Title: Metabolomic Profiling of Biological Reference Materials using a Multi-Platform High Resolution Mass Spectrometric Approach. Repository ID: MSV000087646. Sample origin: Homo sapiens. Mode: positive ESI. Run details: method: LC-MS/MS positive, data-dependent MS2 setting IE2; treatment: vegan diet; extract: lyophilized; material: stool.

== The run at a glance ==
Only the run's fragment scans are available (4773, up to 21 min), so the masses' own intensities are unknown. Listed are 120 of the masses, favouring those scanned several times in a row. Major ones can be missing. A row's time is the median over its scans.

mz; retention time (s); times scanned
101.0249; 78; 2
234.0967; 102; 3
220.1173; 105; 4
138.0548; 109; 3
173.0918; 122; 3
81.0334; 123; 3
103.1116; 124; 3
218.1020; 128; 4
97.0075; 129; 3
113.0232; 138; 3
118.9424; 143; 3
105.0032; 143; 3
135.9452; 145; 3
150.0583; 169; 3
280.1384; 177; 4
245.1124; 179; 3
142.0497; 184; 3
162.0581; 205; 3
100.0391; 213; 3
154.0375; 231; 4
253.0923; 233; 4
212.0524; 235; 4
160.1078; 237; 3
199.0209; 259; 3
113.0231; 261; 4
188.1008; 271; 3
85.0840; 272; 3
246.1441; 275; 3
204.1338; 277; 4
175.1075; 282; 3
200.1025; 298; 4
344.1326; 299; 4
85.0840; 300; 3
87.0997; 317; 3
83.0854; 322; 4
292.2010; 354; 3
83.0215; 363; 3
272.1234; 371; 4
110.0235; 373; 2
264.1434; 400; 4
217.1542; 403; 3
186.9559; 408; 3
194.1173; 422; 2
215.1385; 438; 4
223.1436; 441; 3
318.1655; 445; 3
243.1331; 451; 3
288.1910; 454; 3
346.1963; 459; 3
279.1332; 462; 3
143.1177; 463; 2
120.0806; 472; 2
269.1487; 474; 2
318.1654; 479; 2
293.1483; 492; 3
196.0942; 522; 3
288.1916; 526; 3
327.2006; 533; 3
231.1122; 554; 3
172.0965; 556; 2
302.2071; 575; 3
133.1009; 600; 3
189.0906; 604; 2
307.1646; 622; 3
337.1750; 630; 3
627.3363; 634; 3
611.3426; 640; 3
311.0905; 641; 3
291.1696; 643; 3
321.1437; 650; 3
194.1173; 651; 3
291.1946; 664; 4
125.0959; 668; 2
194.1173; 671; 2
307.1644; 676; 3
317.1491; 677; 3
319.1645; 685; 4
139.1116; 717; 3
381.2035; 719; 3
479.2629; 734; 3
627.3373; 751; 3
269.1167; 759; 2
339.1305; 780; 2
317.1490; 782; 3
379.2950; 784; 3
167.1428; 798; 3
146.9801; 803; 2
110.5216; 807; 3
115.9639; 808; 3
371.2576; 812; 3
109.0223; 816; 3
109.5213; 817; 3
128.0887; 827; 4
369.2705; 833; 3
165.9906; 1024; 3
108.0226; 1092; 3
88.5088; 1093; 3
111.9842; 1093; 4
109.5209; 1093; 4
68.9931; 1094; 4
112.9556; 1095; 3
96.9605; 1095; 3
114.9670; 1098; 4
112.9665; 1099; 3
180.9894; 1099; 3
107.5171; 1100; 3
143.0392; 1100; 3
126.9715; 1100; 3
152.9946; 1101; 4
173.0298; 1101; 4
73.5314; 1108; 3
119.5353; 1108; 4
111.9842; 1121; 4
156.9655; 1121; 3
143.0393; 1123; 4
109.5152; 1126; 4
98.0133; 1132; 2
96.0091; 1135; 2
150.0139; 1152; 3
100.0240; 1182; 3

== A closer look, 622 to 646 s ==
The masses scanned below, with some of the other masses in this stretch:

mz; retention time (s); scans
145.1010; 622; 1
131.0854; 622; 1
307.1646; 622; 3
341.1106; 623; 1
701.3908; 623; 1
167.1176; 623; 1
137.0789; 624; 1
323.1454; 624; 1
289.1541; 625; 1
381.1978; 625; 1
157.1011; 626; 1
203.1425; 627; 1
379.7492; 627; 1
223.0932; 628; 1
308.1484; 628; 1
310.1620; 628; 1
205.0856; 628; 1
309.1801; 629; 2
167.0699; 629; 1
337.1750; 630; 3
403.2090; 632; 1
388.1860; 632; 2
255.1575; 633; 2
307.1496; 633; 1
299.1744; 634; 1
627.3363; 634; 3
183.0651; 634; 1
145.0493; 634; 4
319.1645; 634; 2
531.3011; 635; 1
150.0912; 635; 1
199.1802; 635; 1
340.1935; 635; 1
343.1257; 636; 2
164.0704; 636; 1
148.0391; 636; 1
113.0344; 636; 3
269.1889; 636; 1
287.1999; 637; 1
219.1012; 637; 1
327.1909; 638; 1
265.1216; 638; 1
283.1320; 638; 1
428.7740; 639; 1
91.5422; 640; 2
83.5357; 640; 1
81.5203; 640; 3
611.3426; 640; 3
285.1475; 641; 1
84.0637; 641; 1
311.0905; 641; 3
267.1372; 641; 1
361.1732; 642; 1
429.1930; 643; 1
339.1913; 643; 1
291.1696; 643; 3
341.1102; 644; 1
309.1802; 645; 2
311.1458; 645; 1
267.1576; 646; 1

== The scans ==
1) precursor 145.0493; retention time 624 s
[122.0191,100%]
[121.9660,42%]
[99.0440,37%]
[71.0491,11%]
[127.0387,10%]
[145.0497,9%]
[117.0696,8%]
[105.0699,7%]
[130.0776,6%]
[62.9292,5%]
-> Ion formula C6H9O4+; adduct and structure open.

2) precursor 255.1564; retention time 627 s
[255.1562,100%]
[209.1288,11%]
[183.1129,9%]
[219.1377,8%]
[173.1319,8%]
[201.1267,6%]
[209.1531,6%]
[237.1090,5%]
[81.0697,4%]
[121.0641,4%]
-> Unassigned.

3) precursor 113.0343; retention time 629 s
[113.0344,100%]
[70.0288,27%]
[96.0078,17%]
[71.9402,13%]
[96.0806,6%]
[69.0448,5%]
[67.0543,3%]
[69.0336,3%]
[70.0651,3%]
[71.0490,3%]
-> [M+H]+ of C4H4N2O2; best candidate, uncertain: Uracil, O=c1cc[nH]c(=O)[nH]1. Confidence 0.63.
Fragment ions: 69.0448 C3H5N2+ (CO2 lost); 70.0288 C3H4NO+ (HNCO lost); 96.0078 C4H2NO2+ (NH3 lost); 113.0344 precursor
Chance of each structure for C4H4N2O2 [M+H]+: Uracil, O=c1cc[nH]c(=O)[nH]1 0.63; none of these 0.37

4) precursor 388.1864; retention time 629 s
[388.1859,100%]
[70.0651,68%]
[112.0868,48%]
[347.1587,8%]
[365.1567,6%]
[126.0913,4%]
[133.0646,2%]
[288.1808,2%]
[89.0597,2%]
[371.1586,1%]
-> Ranked ion formulas (unconfirmed): C20H26N3O5+, score 0.54. Top candidate: [M+H]+ of C20H25N3O5. Under C20H26N3O5+: fragment formulas: 347.1587 C18H23N2O5+, 126.0913 C7H12NO+, 112.0868 C5H10N3+, 70.0651 C4H8N+.

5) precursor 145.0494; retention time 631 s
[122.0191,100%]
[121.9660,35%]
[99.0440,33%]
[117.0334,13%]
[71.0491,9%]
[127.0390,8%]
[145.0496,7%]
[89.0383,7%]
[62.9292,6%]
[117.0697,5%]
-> Ion formula C6H9O4+; adduct and structure open. Some main peaks are unassigned, so the spectrum may be mixed.

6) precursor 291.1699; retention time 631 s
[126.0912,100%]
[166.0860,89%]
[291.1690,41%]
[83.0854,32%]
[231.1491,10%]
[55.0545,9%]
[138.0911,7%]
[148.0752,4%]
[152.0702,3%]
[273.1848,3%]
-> Tentative composition C16H23N2O3+. Confidence 0.68.
Fragment ions: 55.0545 C4H7+; 83.0854 C6H11+; 126.0912 C7H12NO+; 138.0911 C8H12NO+; 166.0860 C9H12NO2+; 231.1491 C14H19N2O+ (C2H4O2 lost); 291.1690 precursor

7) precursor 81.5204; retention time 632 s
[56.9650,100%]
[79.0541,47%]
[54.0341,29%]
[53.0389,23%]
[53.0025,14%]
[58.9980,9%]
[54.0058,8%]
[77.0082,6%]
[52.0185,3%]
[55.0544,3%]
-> No annotation.

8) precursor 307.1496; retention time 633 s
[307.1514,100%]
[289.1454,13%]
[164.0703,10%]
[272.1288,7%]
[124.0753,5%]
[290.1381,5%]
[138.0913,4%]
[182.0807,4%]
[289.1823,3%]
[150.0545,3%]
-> By mass alone: 138.0913 C8H12NO+, 124.0753 C7H10NO+.

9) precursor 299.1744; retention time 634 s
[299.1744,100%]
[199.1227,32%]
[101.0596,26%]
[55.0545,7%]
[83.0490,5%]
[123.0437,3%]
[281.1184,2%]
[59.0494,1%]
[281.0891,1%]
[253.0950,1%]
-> Ranked ion formulas (unconfirmed): C18H23N2O2+, score 0.86. Top candidate: [M+H]+ of C18H22N2O2. Under C18H23N2O2+: assigned ions: 199.1227 C13H15N2+, 123.0437 C7H7O2+, 101.0596 C5H9O2+, 83.0490 C5H7O+, 59.0494 C3H7O+, 55.0545 C4H7+.

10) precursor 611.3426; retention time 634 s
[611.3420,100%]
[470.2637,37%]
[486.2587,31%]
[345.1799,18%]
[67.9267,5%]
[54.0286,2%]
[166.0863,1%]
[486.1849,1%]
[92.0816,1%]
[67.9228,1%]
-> Ion C33H47N4O7+, likely [M+H]+ of C33H46N4O7; structure open. Confidence 0.72.
Fragment ions: 345.1799 C19H25N2O4+; 470.2637 C26H36N3O5+; 486.2587 C26H36N3O6+; 611.3420 precursor

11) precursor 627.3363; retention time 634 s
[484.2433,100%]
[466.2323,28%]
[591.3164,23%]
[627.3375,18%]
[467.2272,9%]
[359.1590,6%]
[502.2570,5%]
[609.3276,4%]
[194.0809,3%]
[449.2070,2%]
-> Ion C33H47N4O8+, likely [M+H]+ of C33H46N4O8; structure open. Confidence 0.79. Class: Tetrapyrroles and derivatives.
Fragment ions: 359.1590 C19H23N2O5+; 466.2323 C26H32N3O5+; 467.2272 C25H31N4O5+; 484.2433 C26H34N3O6+; 502.2570 C31H36NO5+; 591.3164 C33H43N4O6+ (2 H2O lost); 609.3276 C33H45N4O7+ (H2O lost); 627.3375 precursor

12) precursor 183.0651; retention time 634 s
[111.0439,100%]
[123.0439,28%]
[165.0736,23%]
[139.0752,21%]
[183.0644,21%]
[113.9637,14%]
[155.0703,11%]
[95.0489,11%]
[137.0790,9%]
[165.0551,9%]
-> Ion C9H11O4+, likely [M+H]+ of C9H10O4; structure open. Confidence 0.98.
Fragment ions: 95.0489 C6H7O+ (C3H4O3 lost); 111.0439 C6H7O2+ (C3H4O2 lost); 123.0439 C7H7O2+ (C2H4O2 lost); 139.0752 C8H11O2+ (CO2 lost); 155.0703 C8H11O3+ (CO lost); 165.0551 C9H9O3+ (H2O lost); 183.0644 precursor

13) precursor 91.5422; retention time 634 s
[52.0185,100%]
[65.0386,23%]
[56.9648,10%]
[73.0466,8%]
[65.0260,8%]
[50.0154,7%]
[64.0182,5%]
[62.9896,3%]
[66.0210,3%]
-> No confident match or formula.

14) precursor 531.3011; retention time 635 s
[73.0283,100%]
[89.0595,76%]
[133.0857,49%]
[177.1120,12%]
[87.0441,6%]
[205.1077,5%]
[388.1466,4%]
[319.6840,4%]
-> Tentative composition C23H47O13+. Confidence 0.70.
Fragment ions: 73.0283 C3H5O2+; 87.0441 C4H7O2+; 89.0595 C4H9O2+; 133.0857 C6H13O3+; 177.1120 C8H17O4+; 205.1077 C9H17O5+
Chance of each structure for C23H46O13 [M+H]+: O=C(O)CCOCCOCCOCCOCCOCCOCCOCCOCCOCCOCCO 0.11; O=COCCOCCOCCOCCOCCOCCOCCOCCOCCOCCOCCO (in silico) 0.07; COC(=O)COCCOCCOCCOCCOCCOCCOCCOCCOCCOCCO 0.06; none of these 0.76

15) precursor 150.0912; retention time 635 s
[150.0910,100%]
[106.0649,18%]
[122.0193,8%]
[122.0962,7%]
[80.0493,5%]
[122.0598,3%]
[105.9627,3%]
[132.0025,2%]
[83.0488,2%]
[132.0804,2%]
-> Ion formula C9H12NO+; adduct and structure open. Confidence 1.00.
Fragment ions: 80.0493 C5H6N+ (C4H6O lost); 83.0488 C5H7O+ (C4H5N lost); 106.0649 C7H8N+ (C2H4O lost); 122.0598 C7H8NO+ (C2H4 lost); 122.0962 C8H12N+ (CO lost); 132.0804 C9H10N+ (H2O lost); 150.0910 precursor

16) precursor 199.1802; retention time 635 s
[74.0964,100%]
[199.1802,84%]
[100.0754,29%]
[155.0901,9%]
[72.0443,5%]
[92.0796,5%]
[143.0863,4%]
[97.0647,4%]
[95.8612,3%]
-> Ion C11H23N2O+, likely [M+H]+ of C11H22N2O; structure open. Confidence 0.89. Class: Organic carbonic acids and derivatives.
Fragment ions: 72.0443 C3H6NO+; 74.0964 C4H12N+; 100.0754 C5H10NO+ (C6H13N lost); 199.1802 precursor
Chance of each structure for C11H22N2O [M+H]+: 3-cyclohexyl-1,1-diethylurea, CCN(CC)C(=O)NC1CCCCC1 0.12; none of these 0.88

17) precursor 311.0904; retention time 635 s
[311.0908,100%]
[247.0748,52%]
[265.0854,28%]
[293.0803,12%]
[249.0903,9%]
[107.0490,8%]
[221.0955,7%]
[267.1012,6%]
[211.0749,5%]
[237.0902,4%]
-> Ion C18H15O5+, likely [M+H]+ of C18H14O5; structure open. Confidence 0.95.
Fragment ions: 107.0490 C7H7O+; 211.0749 C14H11O2+; 221.0955 C16H13O+ (C2H2O4 lost); 237.0902 C16H13O2+ (C2H2O3 lost); 247.0748 C17H11O2+ (CH2O2 + H2O lost); 249.0903 C17H13O2+ (CH2O3 lost); 265.0854 C17H13O3+ (CH2O2 lost); 267.1012 C17H15O3+ (CO2 lost); 293.0803 C18H13O4+ (H2O lost); 311.0908 precursor

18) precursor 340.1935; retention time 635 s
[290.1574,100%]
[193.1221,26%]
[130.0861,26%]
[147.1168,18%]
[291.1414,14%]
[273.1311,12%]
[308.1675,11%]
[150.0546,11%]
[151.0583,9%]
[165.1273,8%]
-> Ranked ion formulas (unconfirmed): C18H30NO3S+, score 0.78. Top candidate: [M+H]+ of C18H29NO3S. Under C18H30NO3S+: assigned ions: 308.1675 C17H26NO2S+, 291.1414 C17H23O2S+, 290.1574 C17H24NOS+, 273.1311 C17H21OS+, 193.1221 C12H17O2+, 165.1273 C11H17O+, 151.0583 C9H11S+, 150.0546 C8H8NO2+, 147.1168 C11H15+, 130.0861 C6H12NO2+. Precursor loses CH4O to 308.1675.

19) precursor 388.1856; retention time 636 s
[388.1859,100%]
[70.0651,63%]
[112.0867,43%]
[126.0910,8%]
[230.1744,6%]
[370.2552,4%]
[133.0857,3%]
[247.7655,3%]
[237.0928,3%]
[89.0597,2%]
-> Ranked ion formulas (unconfirmed): C20H26N3O5+, score 0.82. Top candidate: [M+H]+ of C20H25N3O5. Under C20H26N3O5+: assigned ions: 126.0910 C7H12NO+, 112.0867 C5H10N3+, 70.0651 C4H8N+.

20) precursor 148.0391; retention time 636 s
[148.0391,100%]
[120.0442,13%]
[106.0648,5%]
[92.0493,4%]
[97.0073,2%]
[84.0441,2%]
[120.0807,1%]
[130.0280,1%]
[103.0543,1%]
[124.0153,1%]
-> Ion formula C8H6NO2+; adduct and structure open. Confidence 0.96.
Fragment ions: 92.0493 C6H6N+ (C2O2 lost); 120.0442 C7H6NO+ (CO lost); 148.0391 precursor
Chance of each structure for C8H5NO2 [M+H]+: Isatin, O=C1C(O)=Nc2ccccc21 0.15; 4-Cyanobenzoic acid, N#Cc1ccc(C(=O)O)cc1 0.04; none of these 0.81

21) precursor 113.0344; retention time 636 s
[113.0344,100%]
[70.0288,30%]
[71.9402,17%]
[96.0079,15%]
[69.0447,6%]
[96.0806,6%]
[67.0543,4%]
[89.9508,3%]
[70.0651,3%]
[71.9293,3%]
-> [M+H]+ of C4H4N2O2; best candidate, uncertain: Uracil, O=c1cc[nH]c(=O)[nH]1. Confidence 0.63.
Fragment ions: 69.0447 C3H5N2+ (CO2 lost); 70.0288 C3H4NO+ (HNCO lost); 96.0079 C4H2NO2+ (NH3 lost); 113.0344 precursor
Chance of each structure for C4H4N2O2 [M+H]+: Uracil, O=c1cc[nH]c(=O)[nH]1 0.63; none of these 0.37

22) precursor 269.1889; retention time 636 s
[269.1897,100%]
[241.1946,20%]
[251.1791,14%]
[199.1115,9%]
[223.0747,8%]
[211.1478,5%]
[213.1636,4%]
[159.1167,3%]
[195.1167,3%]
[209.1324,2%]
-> Ion formula C19H25O+; adduct and structure open. Confidence 1.00.
Fragment ions: 159.1167 C12H15+; 195.1167 C15H15+ (C4H10O lost); 199.1115 C14H15O+ (C5H10 lost); 209.1324 C16H17+ (C3H8O lost); 211.1478 C16H19+ (C3H6O lost); 213.1636 C16H21+ (C3H4O lost); 241.1946 C18H25+ (CO lost); 251.1791 C19H23+ (H2O lost); 269.1897 precursor

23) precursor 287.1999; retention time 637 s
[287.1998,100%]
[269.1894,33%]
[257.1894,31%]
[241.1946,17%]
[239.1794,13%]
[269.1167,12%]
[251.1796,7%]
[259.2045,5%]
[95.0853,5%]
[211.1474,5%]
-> Ion formula C19H27O2+; adduct and structure open. Confidence 1.00.
Fragment ions: 95.0853 C7H11+; 211.1474 C16H19+ (C3H8O2 lost); 239.1794 C18H23+ (CH4O2 lost); 241.1946 C18H25+ (CH2O2 lost); 251.1796 C19H23+ (2 H2O lost); 257.1894 C18H25O+ (CH2O lost); 259.2045 C18H27O+ (CO lost); 269.1894 C19H25O+ (H2O lost); 287.1998 precursor

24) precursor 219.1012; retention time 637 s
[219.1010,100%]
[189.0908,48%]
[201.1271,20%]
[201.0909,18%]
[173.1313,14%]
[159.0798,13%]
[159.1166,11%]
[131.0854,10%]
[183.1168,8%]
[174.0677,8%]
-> Ion formula C13H15O3+; adduct and structure open. Confidence 0.99.
Fragment ions: 131.0854 C10H11+ (C3H4O3 lost); 159.0798 C11H11O+ (C2H4O2 lost); 174.0677 C11H10O2+•; 189.0908 C12H13O2+ (CH2O lost); 201.0909 C13H13O2+ (H2O lost); 219.1010 precursor
Chance of each structure for C13H16O4 [M+H-H2O]+: COc1cc(C2OCC3COCC32)ccc1O 0.21; COc1ccc(C2OCC3COCC32)cc1O 0.04; none of these 0.75

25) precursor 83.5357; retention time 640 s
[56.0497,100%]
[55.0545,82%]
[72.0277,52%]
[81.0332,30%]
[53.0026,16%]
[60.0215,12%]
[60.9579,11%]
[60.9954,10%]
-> Not annotated.

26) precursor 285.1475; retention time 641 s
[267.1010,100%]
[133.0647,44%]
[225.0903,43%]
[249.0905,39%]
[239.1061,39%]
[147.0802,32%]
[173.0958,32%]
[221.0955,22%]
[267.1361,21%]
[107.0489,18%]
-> Reads as metal adduct ion. Confidence 0.62.

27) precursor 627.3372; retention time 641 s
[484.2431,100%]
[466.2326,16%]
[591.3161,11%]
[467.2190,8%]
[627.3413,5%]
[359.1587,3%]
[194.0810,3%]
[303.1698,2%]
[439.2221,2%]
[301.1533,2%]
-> Ion C33H47N4O8+, likely [M+H]+ of C33H46N4O8; structure open. Confidence 0.79. Class: Tetrapyrroles and derivatives.
Fragment ions: 466.2326 C26H32N3O5+; 484.2431 C26H34N3O6+; 591.3161 C33H43N4O6+ (2 H2O lost); 627.3413 precursor

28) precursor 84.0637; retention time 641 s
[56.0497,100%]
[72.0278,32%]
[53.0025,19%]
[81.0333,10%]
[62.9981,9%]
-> Ion C4H7N2+, likely [M+H]+ of C4H6N2; structure open. The selected precursor is its M+1 isotope peak. Confidence 0.75.

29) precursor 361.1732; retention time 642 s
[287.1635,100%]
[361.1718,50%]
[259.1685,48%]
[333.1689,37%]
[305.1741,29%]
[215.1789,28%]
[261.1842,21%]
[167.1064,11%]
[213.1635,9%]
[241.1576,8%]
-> Tentative composition C17H26N2NaO5+. Another ion of the same compound would help confirm this.

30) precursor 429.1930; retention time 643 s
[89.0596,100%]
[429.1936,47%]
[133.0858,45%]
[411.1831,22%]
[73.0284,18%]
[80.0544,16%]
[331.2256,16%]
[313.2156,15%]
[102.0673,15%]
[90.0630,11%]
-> Ion C21H33O7S+, likely [M+H]+ of C21H32O7S; structure open. Confidence 0.76.
Fragment ions: 73.0284 C3H5O2+; 89.0596 C4H9O2+; 133.0858 C6H13O3+; 331.2256 C21H31O3+ (H2O4S lost); 411.1831 C21H31O6S+ (H2O lost); 429.1936 precursor

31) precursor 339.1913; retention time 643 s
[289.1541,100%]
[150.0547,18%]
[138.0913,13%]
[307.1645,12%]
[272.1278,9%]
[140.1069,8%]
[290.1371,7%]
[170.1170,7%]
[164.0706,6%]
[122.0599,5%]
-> Tentative composition C17H27N2O5+. Confidence 0.51.
Fragment ions: 122.0599 C7H8NO+; 138.0913 C8H12NO+; 140.1069 C8H14NO+; 150.0547 C8H8NO2+; 164.0706 C9H10NO2+; 170.1170 C9H16NO2+; 272.1278 C16H18NO3+; 289.1541 C16H21N2O3+; 307.1645 C16H23N2O4+ (CH4O lost)

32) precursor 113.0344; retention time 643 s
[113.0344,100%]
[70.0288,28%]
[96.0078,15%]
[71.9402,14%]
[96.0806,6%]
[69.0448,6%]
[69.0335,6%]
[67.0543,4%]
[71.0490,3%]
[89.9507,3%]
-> [M+H]+ of C4H4N2O2; best candidate, uncertain: Uracil, O=c1cc[nH]c(=O)[nH]1. Confidence 0.63.
Fragment ions: 69.0448 C3H5N2+ (CO2 lost); 70.0288 C3H4NO+ (HNCO lost); 96.0078 C4H2NO2+ (NH3 lost); 113.0344 precursor
Chance of each structure for C4H4N2O2 [M+H]+: Uracil, O=c1cc[nH]c(=O)[nH]1 0.63; none of these 0.37

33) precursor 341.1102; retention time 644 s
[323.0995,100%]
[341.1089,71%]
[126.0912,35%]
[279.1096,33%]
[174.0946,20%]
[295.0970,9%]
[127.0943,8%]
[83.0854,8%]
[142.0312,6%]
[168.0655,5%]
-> Tentative composition C16H18N2NaO5+. Another ion of the same compound would help confirm this. Confidence 0.74.
Fragment ions: 83.0854 C6H11+; 126.0912 C7H12NO+; 168.0655 C8H10NO3+; 279.1096 C15H16N2NaO2+ (CH2O3 lost); 323.0995 C16H16N2NaO4+ (H2O lost); 341.1089 precursor

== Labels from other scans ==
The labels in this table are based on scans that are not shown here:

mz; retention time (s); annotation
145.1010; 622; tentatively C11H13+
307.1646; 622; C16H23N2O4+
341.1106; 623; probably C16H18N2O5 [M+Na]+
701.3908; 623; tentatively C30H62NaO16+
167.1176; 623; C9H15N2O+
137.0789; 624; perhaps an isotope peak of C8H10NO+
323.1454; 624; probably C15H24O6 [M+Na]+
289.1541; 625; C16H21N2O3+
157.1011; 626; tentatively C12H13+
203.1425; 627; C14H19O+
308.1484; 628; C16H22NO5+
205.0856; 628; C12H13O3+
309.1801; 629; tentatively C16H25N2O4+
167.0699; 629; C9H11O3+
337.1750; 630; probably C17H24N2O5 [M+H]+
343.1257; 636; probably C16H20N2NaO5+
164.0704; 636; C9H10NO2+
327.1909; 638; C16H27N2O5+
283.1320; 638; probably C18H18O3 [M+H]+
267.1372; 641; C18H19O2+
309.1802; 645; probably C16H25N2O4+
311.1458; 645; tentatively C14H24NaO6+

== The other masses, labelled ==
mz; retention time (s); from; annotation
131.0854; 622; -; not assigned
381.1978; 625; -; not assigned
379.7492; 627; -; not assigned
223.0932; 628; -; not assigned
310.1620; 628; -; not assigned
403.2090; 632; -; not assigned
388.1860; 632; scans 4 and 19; not assigned
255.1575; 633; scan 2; not assigned
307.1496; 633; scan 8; not assigned
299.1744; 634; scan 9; not assigned
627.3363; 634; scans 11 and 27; probably C33H46N4O8 [M+H]+
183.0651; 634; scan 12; probably C9H10O4 [M+H]+
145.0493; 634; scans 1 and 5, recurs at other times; probably C6H9O4+ (perhaps background, or a peak's tail)
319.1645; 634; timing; probably [M+H-H2O]+ of the molecule that gives 337.1750 (C17H24N2O5)
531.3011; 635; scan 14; tentatively C23H47O13+
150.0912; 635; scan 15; C9H12NO+
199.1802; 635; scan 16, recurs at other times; probably C11H22N2O [M+H]+ (perhaps background, or a peak's tail)
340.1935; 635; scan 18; not assigned
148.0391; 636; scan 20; C8H6NO2+
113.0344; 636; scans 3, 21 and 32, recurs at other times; tentatively Uracil, C4H4N2O2 [M+H]+ (perhaps background, or a peak's tail)
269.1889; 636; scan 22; C19H25O+
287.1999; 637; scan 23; C19H27O2+
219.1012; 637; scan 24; C13H15O3+
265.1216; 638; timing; probably [M+H-H2O]+ of the molecule that gives 283.1320 (C18H18O3)
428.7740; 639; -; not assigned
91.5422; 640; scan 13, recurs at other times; not assigned (perhaps background, or a peak's tail)
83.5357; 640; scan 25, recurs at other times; not assigned (perhaps background, or a peak's tail)
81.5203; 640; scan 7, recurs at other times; not assigned (perhaps background, or a peak's tail)
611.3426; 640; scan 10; probably C33H46N4O7 [M+H]+
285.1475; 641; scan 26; probably a metal adduct ion
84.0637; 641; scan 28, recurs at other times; perhaps an isotope peak of C4H7N2+ (perhaps background, or a peak's tail)
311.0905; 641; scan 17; probably C18H14O5 [M+H]+
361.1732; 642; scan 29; tentatively C17H26N2NaO5+
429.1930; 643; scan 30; probably C21H32O7S [M+H]+
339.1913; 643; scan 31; tentatively C17H27N2O5+
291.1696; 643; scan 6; tentatively C16H23N2O3+
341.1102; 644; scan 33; tentatively C16H18N2NaO5+
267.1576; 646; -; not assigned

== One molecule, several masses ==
- At 630 s, 2 masses probably come from one molecule, C17H24N2O5: 337.1750 [M+H]+ and 319.1645 [M+H-H2O]+.
- At 638 s, 2 masses probably come from one molecule, C18H18O3: 283.1320 [M+H]+ and 265.1216 [M+H-H2O]+.